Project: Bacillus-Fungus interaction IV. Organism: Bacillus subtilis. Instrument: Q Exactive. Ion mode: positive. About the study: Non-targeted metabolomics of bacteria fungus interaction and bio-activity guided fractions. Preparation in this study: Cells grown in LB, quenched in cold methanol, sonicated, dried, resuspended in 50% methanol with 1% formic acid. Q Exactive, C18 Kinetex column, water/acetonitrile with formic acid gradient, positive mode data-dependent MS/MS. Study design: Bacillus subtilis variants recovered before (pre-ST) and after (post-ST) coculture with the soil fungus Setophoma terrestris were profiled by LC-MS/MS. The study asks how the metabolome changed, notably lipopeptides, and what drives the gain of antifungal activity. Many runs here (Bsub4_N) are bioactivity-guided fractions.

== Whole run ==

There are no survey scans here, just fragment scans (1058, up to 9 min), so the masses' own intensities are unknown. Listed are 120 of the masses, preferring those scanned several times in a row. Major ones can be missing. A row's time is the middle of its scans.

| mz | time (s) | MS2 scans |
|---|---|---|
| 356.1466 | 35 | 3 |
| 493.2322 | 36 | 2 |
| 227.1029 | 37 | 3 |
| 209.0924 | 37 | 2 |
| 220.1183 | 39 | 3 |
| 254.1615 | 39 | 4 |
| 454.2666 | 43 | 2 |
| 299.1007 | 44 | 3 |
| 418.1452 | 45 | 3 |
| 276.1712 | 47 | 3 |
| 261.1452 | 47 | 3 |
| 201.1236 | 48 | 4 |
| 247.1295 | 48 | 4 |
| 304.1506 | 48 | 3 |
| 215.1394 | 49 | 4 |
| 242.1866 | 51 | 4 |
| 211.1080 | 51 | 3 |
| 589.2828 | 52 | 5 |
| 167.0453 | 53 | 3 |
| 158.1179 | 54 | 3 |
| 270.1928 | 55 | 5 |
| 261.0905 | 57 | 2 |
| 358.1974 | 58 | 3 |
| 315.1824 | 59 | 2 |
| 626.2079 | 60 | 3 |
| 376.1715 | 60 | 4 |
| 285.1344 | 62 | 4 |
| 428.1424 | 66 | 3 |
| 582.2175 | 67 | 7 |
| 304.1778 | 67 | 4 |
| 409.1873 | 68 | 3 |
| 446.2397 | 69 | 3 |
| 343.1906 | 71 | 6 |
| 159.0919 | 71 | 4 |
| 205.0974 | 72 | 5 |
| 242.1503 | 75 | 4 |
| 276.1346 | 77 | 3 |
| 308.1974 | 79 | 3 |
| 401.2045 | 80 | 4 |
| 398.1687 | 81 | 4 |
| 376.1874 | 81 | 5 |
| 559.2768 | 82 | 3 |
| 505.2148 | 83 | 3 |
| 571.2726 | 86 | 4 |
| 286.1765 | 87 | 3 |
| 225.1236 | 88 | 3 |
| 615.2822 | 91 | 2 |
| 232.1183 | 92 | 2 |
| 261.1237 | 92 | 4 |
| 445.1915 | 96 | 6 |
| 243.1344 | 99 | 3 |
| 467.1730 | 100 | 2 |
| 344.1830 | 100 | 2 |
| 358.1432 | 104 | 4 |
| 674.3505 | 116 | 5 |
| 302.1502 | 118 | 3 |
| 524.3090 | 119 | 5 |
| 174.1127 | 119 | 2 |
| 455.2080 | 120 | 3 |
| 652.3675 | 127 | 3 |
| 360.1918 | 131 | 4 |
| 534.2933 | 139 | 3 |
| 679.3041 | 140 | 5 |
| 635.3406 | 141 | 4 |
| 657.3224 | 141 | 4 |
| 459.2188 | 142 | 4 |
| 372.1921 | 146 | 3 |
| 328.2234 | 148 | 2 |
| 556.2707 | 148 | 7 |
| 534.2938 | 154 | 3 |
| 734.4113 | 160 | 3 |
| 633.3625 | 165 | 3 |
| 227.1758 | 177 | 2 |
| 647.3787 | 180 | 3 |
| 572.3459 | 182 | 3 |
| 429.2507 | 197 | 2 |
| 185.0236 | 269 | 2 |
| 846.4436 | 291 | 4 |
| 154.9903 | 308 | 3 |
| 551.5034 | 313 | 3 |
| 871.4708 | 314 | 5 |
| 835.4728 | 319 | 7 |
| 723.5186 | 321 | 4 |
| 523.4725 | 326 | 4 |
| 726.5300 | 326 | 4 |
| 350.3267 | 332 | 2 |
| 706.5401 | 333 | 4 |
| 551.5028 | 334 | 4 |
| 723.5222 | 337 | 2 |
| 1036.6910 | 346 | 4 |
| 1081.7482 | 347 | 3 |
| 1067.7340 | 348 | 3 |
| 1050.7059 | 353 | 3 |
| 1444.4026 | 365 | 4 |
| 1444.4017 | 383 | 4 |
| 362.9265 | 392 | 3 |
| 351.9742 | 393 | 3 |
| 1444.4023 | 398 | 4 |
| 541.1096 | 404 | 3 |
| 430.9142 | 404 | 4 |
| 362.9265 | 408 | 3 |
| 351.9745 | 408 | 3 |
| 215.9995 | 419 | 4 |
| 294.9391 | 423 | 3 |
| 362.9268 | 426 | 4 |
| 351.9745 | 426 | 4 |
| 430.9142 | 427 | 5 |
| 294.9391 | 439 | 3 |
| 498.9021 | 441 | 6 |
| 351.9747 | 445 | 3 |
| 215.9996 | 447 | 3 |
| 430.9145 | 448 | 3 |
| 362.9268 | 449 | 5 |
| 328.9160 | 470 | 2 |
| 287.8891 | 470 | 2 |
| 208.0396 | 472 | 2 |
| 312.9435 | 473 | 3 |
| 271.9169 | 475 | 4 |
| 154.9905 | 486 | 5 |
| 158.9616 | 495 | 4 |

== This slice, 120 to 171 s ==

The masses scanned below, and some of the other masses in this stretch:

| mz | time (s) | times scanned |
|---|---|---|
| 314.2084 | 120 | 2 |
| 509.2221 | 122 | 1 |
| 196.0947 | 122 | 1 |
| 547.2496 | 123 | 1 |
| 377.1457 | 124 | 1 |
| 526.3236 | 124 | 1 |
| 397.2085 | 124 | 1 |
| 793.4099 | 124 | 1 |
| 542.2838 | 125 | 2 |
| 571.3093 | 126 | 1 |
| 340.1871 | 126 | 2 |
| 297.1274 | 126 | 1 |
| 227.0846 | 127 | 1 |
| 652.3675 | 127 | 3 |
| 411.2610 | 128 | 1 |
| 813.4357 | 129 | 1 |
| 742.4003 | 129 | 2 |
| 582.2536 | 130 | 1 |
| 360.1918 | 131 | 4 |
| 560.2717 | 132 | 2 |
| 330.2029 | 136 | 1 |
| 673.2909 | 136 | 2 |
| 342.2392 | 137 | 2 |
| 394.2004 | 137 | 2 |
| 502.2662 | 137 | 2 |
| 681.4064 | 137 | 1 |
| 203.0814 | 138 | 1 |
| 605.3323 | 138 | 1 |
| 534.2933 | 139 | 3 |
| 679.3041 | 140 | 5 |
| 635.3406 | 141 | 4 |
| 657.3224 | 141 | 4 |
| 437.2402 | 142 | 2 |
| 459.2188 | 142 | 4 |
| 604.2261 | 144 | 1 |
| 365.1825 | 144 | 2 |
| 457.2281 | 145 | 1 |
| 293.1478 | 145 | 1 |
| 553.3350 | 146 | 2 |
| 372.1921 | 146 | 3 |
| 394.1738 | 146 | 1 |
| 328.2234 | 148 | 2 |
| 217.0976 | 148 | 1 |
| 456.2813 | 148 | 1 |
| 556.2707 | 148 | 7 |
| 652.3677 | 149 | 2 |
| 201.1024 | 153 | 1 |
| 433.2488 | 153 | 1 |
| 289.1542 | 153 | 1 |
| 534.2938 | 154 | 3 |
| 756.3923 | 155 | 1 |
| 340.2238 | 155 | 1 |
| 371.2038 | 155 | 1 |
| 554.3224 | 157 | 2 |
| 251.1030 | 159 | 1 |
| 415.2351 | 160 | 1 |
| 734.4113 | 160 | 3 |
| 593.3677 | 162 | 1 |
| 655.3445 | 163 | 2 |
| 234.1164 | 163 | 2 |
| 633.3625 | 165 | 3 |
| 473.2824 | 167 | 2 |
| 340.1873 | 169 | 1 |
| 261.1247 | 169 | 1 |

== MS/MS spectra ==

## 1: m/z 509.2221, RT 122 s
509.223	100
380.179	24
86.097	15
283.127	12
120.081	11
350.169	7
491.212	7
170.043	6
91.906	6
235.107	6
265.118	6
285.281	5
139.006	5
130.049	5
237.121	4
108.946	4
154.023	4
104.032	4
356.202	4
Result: Mass differences fit H2O to 491.212, C5H7NO3 to 380.179. Likely formula C21H34N4O9 ([M+Na]+, ion C21H34N4NaO9+). (p = 0.89) Class: Polypeptides. This scan alone may not settle the call.

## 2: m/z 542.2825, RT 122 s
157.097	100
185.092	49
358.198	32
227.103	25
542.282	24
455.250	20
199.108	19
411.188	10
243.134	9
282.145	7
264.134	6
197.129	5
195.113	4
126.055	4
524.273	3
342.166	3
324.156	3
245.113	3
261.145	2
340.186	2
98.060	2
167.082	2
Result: Likely formula C24H39N5O9 ([M+H]+, ion C24H40N5O9+). (p = 1.00). Class: Polypeptides.
Possible structures for C24H39N5O9 [M+H]+ (probability):
CC(C)CC(NC(=O)C(CCC(=O)O)NC(=O)C1CCCN1C(=O)C1CCCN1C(=O)C(N)CO)C(=O)O (in silico) 0.12
CCC(C)C(NC(=O)C(CCC(=O)O)NC(=O)C1CCCN1C(=O)C1CCCN1C(=O)C(N)CO)C(=O)O (in silico) 0.08
none of these 0.80

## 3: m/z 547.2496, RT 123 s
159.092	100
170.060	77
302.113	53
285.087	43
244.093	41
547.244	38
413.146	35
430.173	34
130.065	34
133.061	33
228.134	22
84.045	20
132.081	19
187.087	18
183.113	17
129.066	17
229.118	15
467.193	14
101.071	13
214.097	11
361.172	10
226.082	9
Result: Likely formula C25H34N6O8 ([M+H]+, ion C25H35N6O8+). (p = 0.95). Class: Polypeptides.
Possible structures for C25H34N6O8 [M+H]+ (probability):
CC(C)C(NC(=O)C(CCC(N)=O)NC(=O)C(CC(=O)O)NC(=O)C(N)Cc1c[nH]c2ccccc12)C(=O)O (in silico) 0.22
none of these 0.78

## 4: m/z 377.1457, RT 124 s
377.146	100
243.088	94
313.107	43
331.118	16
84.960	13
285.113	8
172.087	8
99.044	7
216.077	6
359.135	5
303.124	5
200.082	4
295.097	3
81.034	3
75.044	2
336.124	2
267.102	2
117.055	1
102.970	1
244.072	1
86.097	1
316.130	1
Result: Peaks explained: 243.088 C12H11N4O2+, 216.077 C11H10N3O2+, 172.087 C10H10N3+, 99.044 C5H7O2+. Tentative: Riboflavin (C17H20N4O6, [M+H]+), Cc1cc2nc3c(O)nc(=O)nc-3n(CC(O)C(O)C(O)CO)c2cc1C, or a close isomer. (Organoheterocyclic compounds / Pteridines and derivatives)

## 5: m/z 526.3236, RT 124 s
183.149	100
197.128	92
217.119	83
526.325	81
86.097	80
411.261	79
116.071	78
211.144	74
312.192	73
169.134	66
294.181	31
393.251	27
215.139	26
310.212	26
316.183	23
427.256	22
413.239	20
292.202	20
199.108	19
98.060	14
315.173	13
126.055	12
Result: Fragments: 217.119 C9H17N2O4+, 197.128 C10H17N2O2+, 183.149 C10H19N2O+, 86.097 C5H12N+. Likely formula C25H43N5O7 ([M+H]+, ion C25H44N5O7+). (p = 0.98) Class: Polypeptides.

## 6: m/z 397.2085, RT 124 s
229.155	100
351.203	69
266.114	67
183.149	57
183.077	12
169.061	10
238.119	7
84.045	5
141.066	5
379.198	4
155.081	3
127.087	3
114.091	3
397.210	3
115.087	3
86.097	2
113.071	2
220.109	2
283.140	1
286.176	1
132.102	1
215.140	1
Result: Likely formula C18H28N4O6 ([M+H]+, ion C18H29N4O6+). (p = 0.96). Class: Polypeptides.
Possible structures for C18H28N4O6 [M+H]+ (probability):
CCC(C)C(NC(=O)C1CCCN1C(=O)CNC(=O)C1CCC(=O)N1)C(=O)O (in silico) 0.18
CC(C)CC(NC(=O)C1CCCN1C(=O)CNC(=O)C1CCC(=O)N1)C(=O)O (in silico) 0.05
none of these 0.77

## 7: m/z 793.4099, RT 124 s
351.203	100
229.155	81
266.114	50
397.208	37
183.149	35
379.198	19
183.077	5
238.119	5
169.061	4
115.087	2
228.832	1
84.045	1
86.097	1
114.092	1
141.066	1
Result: Comes out with scan 6, and the two masses fit one molecule, C18H28N4O6, as [M+H]+ there and [2M+H]+ here. That would make the ion C36H57N8O12+.
Possible structures for C18H28N4O6 [2M+H]+ (probability):
CCC(C)C(NC(=O)C1CCCN1C(=O)CNC(=O)C1CCC(=O)N1)C(=O)O (in silico) 0.19
CC(C)CC(NC(=O)C1CCCN1C(=O)CNC(=O)C1CCC(=O)N1)C(=O)O (in silico) 0.03
none of these 0.78

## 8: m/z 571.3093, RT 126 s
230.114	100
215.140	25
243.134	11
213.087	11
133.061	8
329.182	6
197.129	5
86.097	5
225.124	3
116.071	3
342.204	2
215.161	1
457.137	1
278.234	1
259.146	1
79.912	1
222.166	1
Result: Likely formula C25H42N6O9 ([M+H]+, ion C25H43N6O9+). (p = 0.98). Class: Polypeptides.
Possible structures for C25H42N6O9 [M+H]+ (probability):
CCC(C)C(NC(=O)C(N)CCC(=O)O)C(=O)NC(C(=O)N1CCCC1C(=O)NC(CC(N)=O)C(=O)O)C(C)C 0.49
none of these 0.51

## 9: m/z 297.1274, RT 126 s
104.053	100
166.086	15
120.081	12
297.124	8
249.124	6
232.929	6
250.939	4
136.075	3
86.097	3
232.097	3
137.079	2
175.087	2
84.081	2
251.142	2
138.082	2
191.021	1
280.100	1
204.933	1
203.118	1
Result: [M+H]+ of C14H20N2O3S. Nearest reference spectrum H-Met-Phe-OH, C(CC(N)C(=O)NC(Cc1ccccc1)C(=O)O)SC; the fit is partial, so an isomer is as likely. (Organic acids and derivatives / Carboxylic acids and derivatives)

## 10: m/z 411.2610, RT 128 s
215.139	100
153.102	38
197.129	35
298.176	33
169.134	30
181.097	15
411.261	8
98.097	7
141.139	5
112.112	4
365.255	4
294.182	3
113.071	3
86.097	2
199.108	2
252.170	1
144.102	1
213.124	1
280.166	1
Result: Likely formula C20H34N4O5 ([M+H]+, ion C20H35N4O5+). (p = 0.96) Class: Polypeptides.

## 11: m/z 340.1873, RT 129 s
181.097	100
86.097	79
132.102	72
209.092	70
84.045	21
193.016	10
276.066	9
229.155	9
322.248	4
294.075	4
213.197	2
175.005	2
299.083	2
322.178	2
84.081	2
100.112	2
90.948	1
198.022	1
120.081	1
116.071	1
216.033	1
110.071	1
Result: Likely formula C16H25N3O5 ([M+H]+, ion C16H26N3O5+). (p = 0.73).
Possible structures for C16H25N3O5 [M+H]+ (probability):
CC(C)CC(NC(=O)C1CCCN1C(=O)C1CCC(=O)N1)C(=O)O (in silico) 0.08
CCC(C)C(NC(=O)C1CCCN1C(=O)C1CCC(=O)N1)C(=O)O (in silico) 0.06
none of these 0.86

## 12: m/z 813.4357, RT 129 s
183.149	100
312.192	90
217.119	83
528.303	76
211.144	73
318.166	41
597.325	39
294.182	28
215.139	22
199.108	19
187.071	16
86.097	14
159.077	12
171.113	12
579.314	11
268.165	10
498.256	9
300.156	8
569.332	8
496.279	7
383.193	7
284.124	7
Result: Likely formula C36H60N8O13 ([M+H]+, ion C36H61N8O13+). (p = 0.96)

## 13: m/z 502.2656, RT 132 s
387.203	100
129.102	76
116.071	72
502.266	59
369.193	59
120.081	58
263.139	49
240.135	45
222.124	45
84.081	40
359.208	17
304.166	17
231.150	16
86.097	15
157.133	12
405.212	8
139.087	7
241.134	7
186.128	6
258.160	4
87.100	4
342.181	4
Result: Fragments: 387.203 C20H27N4O4+, 129.102 C6H13N2O+, 116.071 C5H10NO2+. Likely formula C25H35N5O6 ([M+H]+, ion C25H36N5O6+). (p = 0.94).
Possible structures for C25H35N5O6 [M+H]+ (probability):
NCCCCC(NC(=O)C1CCC(=O)N1)C(=O)NC(Cc1ccccc1)C(=O)N1CCCC1C(=O)O (in silico) 0.20
none of these 0.80

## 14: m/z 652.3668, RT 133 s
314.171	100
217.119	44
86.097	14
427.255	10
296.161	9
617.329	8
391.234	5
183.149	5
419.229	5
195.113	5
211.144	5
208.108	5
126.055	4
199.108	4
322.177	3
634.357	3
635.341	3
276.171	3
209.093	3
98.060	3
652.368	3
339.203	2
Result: Fragments: 617.329 C30H45N6O8+, 427.255 C20H35N4O6+, 296.161 C14H22N3O4+, 217.119 C9H17N2O4+, 183.149 C10H19N2O+, 86.097 C5H12N+. Likely formula C30H49N7O9 ([M+H]+, ion C30H50N7O9+). (p = 0.97). Class: Polypeptides.
Possible structures for C30H49N7O9 [M+H]+ (probability):
CC(C)CC(NC(=O)C1CCCN1C(=O)C(N)CCC(N)=O)C(=O)N1CCCC1C(=O)N1CCCC1C(=O)NC(C(=O)O)C(C)O (in silico) 0.16
none of these 0.84

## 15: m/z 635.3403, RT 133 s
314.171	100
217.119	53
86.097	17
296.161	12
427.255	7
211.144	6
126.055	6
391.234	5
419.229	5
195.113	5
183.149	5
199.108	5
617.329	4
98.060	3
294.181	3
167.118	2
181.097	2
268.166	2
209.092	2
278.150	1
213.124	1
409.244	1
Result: Likely formula C30H46N6O9 ([M+H]+, ion C30H47N6O9+). (p = 0.94). Class: Polypeptides.
Possible structures for C30H46N6O9 [M+H]+ (probability):
CC(C)CC(NC(=O)C1CCCN1C(=O)C1CCC(=O)N1)C(=O)N1CCCC1C(=O)N1CCCC1C(=O)NC(C(=O)O)C(C)O (in silico) 0.13
CCC(C)C(NC(=O)C1CCCN1C(=O)C1CCC(=O)N1)C(=O)N1CCCC1C(=O)N1CCCC1C(=O)NC(C(=O)O)C(C)O (in silico) 0.03
none of these 0.84

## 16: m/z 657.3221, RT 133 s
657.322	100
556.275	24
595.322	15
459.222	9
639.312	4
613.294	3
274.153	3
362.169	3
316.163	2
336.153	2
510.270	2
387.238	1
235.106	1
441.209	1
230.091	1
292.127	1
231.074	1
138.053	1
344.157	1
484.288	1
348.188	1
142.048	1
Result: Comes out with scan 15, and the two masses fit one molecule, C30H46N6O9, as [M+H]+ there and [M+Na]+ here. The ion is then C30H46N6NaO9+.
Possible structures for C30H46N6O9 [M+Na]+ (probability):
CC(C)CC(NC(=O)C1CCCN1C(=O)C1CCC(=O)N1)C(=O)N1CCCC1C(=O)N1CCCC1C(=O)NC(C(=O)O)C(C)O (in silico) 0.13
CCC(C)C(NC(=O)C1CCCN1C(=O)C1CCC(=O)N1)C(=O)N1CCCC1C(=O)N1CCCC1C(=O)NC(C(=O)O)C(C)O (in silico) 0.07
none of these 0.80

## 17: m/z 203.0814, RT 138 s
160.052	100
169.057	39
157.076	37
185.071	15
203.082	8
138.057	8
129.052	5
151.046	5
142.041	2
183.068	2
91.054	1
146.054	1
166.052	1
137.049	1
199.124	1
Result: The ion is C11H11N2O2+. (p = 0.99)

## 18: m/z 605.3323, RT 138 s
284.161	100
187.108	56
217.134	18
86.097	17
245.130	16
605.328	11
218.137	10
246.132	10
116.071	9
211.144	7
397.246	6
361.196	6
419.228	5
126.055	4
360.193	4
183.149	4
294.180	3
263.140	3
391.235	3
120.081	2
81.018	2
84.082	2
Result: Low-mass fragments fit 116.071 C5H10NO2+, 86.097 C5H12N+. Possible markers: 86.097 (leucine or isoleucine immonium). No formula scored well. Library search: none.

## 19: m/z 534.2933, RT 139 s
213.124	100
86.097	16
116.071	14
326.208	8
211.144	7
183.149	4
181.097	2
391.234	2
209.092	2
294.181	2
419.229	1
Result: Assigned ions: 326.208 C16H28N3O4+, 213.124 C10H17N2O3+, 211.144 C11H19N2O2+, 183.149 C10H19N2O+, 116.071 C5H10NO2+, 86.097 C5H12N+. Likely formula C26H39N5O7 ([M+H]+, ion C26H40N5O7+). (p = 0.95)

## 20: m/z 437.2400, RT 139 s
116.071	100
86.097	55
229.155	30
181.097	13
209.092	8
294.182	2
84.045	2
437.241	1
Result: Fragment formulas: 229.155 C11H21N2O3+, 181.097 C9H13N2O2+, 116.071 C5H10NO2+, 86.097 C5H12N+. Likely formula C21H32N4O6 ([M+H]+, ion C21H33N4O6+). (p = 0.98). Class: Polypeptides.
Possible structures for C21H32N4O6 [M+H]+ (probability):
CC(C)CC(NC(=O)C1CCCN1C(=O)C1CCC(=O)N1)C(=O)N1CCCC1C(=O)O (in silico) 0.16
CCC(C)C(NC(=O)C1CCCN1C(=O)C1CCC(=O)N1)C(=O)N1CCCC1C(=O)O (in silico) 0.04
none of these 0.80

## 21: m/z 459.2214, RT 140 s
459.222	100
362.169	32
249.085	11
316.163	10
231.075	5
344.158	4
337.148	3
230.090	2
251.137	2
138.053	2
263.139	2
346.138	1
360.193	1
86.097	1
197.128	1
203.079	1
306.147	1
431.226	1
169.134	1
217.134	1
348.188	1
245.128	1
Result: Likely formula C21H32N4O6 ([M+Na]+, ion C21H32N4NaO6+). (p = 0.91) Class: Polypeptides. Another ion of the same compound would help confirm this.

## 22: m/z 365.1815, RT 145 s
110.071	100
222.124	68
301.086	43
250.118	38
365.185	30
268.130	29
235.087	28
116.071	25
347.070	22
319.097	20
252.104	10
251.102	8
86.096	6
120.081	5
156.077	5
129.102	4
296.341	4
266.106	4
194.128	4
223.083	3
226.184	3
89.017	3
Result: Assigned product ions: 268.130 C12H18N3O4+, 250.118 C12H16N3O3+, 222.124 C11H16N3O2+, 110.071 C5H8N3+. Likely formula C17H24N4O5 ([M+H]+, ion C17H25N4O5+). (p = 0.88) Class: Carboxylic acids and derivatives.

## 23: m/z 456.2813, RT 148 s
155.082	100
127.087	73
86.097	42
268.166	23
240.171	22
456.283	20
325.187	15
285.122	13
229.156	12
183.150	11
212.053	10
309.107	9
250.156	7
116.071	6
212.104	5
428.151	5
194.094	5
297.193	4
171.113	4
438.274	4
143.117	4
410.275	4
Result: [M+H]+ of C21H37N5O6; a weak lead is CCC(C)C(NC(=O)CNC(=O)C(CC(C)C)NC(=O)C1CCCN1C(=O)CN)C(=O)O or something close to it. (p = 0.52). Class: Polypeptides.
Possible structures for C21H37N5O6 [M+H]+ (probability):
CCC(C)C(NC(=O)CNC(=O)C(CC(C)C)NC(=O)C1CCCN1C(=O)CN)C(=O)O 0.24
CC(C)CC(NC(=O)CNC(=O)C(CC(C)C)NC(=O)C1CCCN1C(=O)CN)C(=O)O 0.16
none of these 0.60

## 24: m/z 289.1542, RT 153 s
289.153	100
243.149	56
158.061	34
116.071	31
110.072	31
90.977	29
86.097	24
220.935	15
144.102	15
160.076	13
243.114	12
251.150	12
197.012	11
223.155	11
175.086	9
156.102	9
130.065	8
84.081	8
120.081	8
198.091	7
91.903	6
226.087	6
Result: Mass differences fit CH2O2 to 243.149, C3H9NO2 to 198.091. Low-mass fragments fit 156.102 C8H14NO2+, 144.102 C7H14NO2+, 116.071 C5H10NO2+, 110.072 C5H8N3+, 86.097 C5H12N+. Possible markers: 110.072 (histidine immonium), 86.097 (leucine or isoleucine immonium). Candidate ion formulas, none certain: C16H21N2O3+, score 0.45. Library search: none.

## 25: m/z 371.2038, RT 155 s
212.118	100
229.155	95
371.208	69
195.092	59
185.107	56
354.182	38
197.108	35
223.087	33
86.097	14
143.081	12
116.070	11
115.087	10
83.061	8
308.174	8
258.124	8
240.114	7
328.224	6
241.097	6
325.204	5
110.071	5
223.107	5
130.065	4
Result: Low-mass fragments fit 143.081 C6H11N2O2+, 116.070 C5H10NO2+, 115.087 C5H11N2O+, 86.097 C5H12N+, 83.061 C4H7N2+. Candidate ion formulas, none certain: C15H27N6O5+, score 0.11. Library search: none.

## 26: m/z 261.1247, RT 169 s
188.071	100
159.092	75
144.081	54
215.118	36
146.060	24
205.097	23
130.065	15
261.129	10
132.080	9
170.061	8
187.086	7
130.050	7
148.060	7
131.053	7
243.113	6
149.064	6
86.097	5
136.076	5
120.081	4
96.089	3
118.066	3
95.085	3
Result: Likely formula C14H16N2O3 ([M+H]+, ion C14H17N2O3+). (p = 0.97). Class: Carboxylic acids and derivatives.
Possible structures for C14H16N2O3 [M+H]+ (probability):
3-(1H-indol-3-yl)-2-(propanoylamino)propanoic acid, CCC(=O)NC(Cc1c[nH]c2ccccc12)C(=O)O (in silico) 0.12
none of these 0.88

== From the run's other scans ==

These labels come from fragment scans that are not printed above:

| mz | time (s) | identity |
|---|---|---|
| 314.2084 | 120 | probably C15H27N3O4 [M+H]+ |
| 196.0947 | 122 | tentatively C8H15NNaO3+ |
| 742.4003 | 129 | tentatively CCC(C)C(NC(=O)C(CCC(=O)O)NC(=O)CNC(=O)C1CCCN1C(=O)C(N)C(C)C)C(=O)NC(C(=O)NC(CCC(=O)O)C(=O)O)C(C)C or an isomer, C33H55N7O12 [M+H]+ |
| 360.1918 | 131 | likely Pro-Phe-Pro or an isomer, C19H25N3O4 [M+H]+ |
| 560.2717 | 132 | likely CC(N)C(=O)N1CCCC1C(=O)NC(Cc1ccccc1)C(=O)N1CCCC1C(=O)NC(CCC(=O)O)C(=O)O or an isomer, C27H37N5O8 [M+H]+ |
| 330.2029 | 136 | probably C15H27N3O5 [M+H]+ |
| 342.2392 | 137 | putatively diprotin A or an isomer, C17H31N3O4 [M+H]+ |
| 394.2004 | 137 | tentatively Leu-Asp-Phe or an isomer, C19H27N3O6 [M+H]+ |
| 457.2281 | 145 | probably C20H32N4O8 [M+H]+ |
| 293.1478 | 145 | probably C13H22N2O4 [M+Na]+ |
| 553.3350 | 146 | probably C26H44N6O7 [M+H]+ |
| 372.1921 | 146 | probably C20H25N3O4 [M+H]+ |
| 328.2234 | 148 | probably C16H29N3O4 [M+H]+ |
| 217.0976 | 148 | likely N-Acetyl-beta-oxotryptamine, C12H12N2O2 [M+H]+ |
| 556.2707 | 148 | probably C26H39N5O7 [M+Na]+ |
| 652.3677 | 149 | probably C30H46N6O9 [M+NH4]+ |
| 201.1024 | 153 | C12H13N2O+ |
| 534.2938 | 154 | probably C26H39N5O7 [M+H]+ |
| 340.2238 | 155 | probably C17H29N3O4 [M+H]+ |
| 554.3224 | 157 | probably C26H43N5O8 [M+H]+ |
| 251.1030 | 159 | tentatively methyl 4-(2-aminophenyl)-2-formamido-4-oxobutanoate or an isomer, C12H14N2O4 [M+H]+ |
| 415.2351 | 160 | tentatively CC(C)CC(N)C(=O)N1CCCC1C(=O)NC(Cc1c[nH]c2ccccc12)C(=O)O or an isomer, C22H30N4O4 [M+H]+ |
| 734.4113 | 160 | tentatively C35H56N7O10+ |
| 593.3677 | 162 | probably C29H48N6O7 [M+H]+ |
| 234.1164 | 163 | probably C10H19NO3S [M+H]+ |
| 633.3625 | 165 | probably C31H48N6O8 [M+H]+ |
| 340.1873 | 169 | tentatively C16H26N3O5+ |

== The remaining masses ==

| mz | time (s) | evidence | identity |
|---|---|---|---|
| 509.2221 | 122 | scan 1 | probably C21H34N4O9 [M+Na]+ |
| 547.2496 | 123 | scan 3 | probably C25H34N6O8 [M+H]+ |
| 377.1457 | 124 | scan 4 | tentatively Riboflavin or an isomer, C17H20N4O6 [M+H]+ |
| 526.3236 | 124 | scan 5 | probably C25H43N5O7 [M+H]+ |
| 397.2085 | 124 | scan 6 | probably C18H28N4O6 [M+H]+ |
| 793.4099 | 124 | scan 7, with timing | probably [2M+H]+ of the molecule that gives 397.2085 (C18H28N4O6) |
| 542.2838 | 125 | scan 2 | probably C24H39N5O9 [M+H]+ |
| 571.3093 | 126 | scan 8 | probably C25H42N6O9 [M+H]+ |
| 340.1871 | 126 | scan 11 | probably C16H25N3O5 [M+H]+ |
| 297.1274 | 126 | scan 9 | tentatively H-Met-Phe-OH or an isomer, C14H20N2O3S [M+H]+ |
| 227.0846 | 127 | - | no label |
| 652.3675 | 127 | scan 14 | probably C30H49N7O9 [M+H]+ |
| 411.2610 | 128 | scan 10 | probably C20H34N4O5 [M+H]+ |
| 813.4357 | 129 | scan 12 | probably C36H60N8O13 [M+H]+ |
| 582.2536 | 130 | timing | probably [M+Na]+ of the molecule that gives 560.2717 (C27H37N5O8) |
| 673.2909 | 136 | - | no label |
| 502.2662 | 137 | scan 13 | probably C25H35N5O6 [M+H]+ |
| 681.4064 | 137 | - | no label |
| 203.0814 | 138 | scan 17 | C11H11N2O2+ |
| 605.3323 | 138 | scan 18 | no label |
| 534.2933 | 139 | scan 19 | probably C26H39N5O7 [M+H]+ |
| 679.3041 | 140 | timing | probably [M+2Na-H]+ of the molecule that gives 635.3406 (C30H46N6O9) |
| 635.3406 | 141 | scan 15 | probably C30H46N6O9 [M+H]+ |
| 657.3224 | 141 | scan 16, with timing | probably [M+Na]+ of the molecule that gives 635.3406 (C30H46N6O9) |
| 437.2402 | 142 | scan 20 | probably C21H32N4O6 [M+H]+ |
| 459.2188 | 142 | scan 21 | probably C21H32N4O6 [M+Na]+ |
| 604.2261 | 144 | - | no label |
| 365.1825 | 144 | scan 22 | probably C17H24N4O5 [M+H]+ |
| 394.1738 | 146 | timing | probably [M+Na]+ of the molecule that gives 372.1921 (C20H25N3O4) |
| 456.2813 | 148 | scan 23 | tentatively CCC(C)C(NC(=O)CNC(=O)C(CC(C)C)NC(=O)C1CCCN1C(=O)CN)C(=O)O or an isomer, C21H37N5O6 [M+H]+ |
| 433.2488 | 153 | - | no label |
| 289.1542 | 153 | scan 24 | no label |
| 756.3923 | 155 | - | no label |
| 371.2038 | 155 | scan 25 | no label |
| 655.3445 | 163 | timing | probably [M+Na]+ of the molecule that gives 633.3625 (C31H48N6O8) |
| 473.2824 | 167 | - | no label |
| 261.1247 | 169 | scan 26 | probably C14H16N2O3 [M+H]+ |

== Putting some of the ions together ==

- At 124 s, 2 masses probably come from one molecule, C18H28N4O6: 397.2085 [M+H]+ and 793.4099 [2M+H]+.
- At 132 s, 2 masses probably come from one molecule, likely CC(N)C(=O)N1CCCC1C(=O)NC(Cc1ccccc1)C(=O)N1CCCC1C(=O)NC(CCC(=O)O)C(=O)O or an isomer (C27H37N5O8): 560.2717 [M+H]+ and 582.2536 [M+Na]+.
- At 141 s, 3 masses probably come from one molecule, C30H46N6O9: 635.3406 [M+H]+, 657.3224 [M+Na]+ and 679.3041 [M+2Na-H]+.
- At 146 s, 2 masses probably come from one molecule, C20H25N3O4: 372.1921 [M+H]+ and 394.1738 [M+Na]+.
- At 165 s, 2 masses probably come from one molecule, C31H48N6O8: 633.3625 [M+H]+ and 655.3445 [M+Na]+.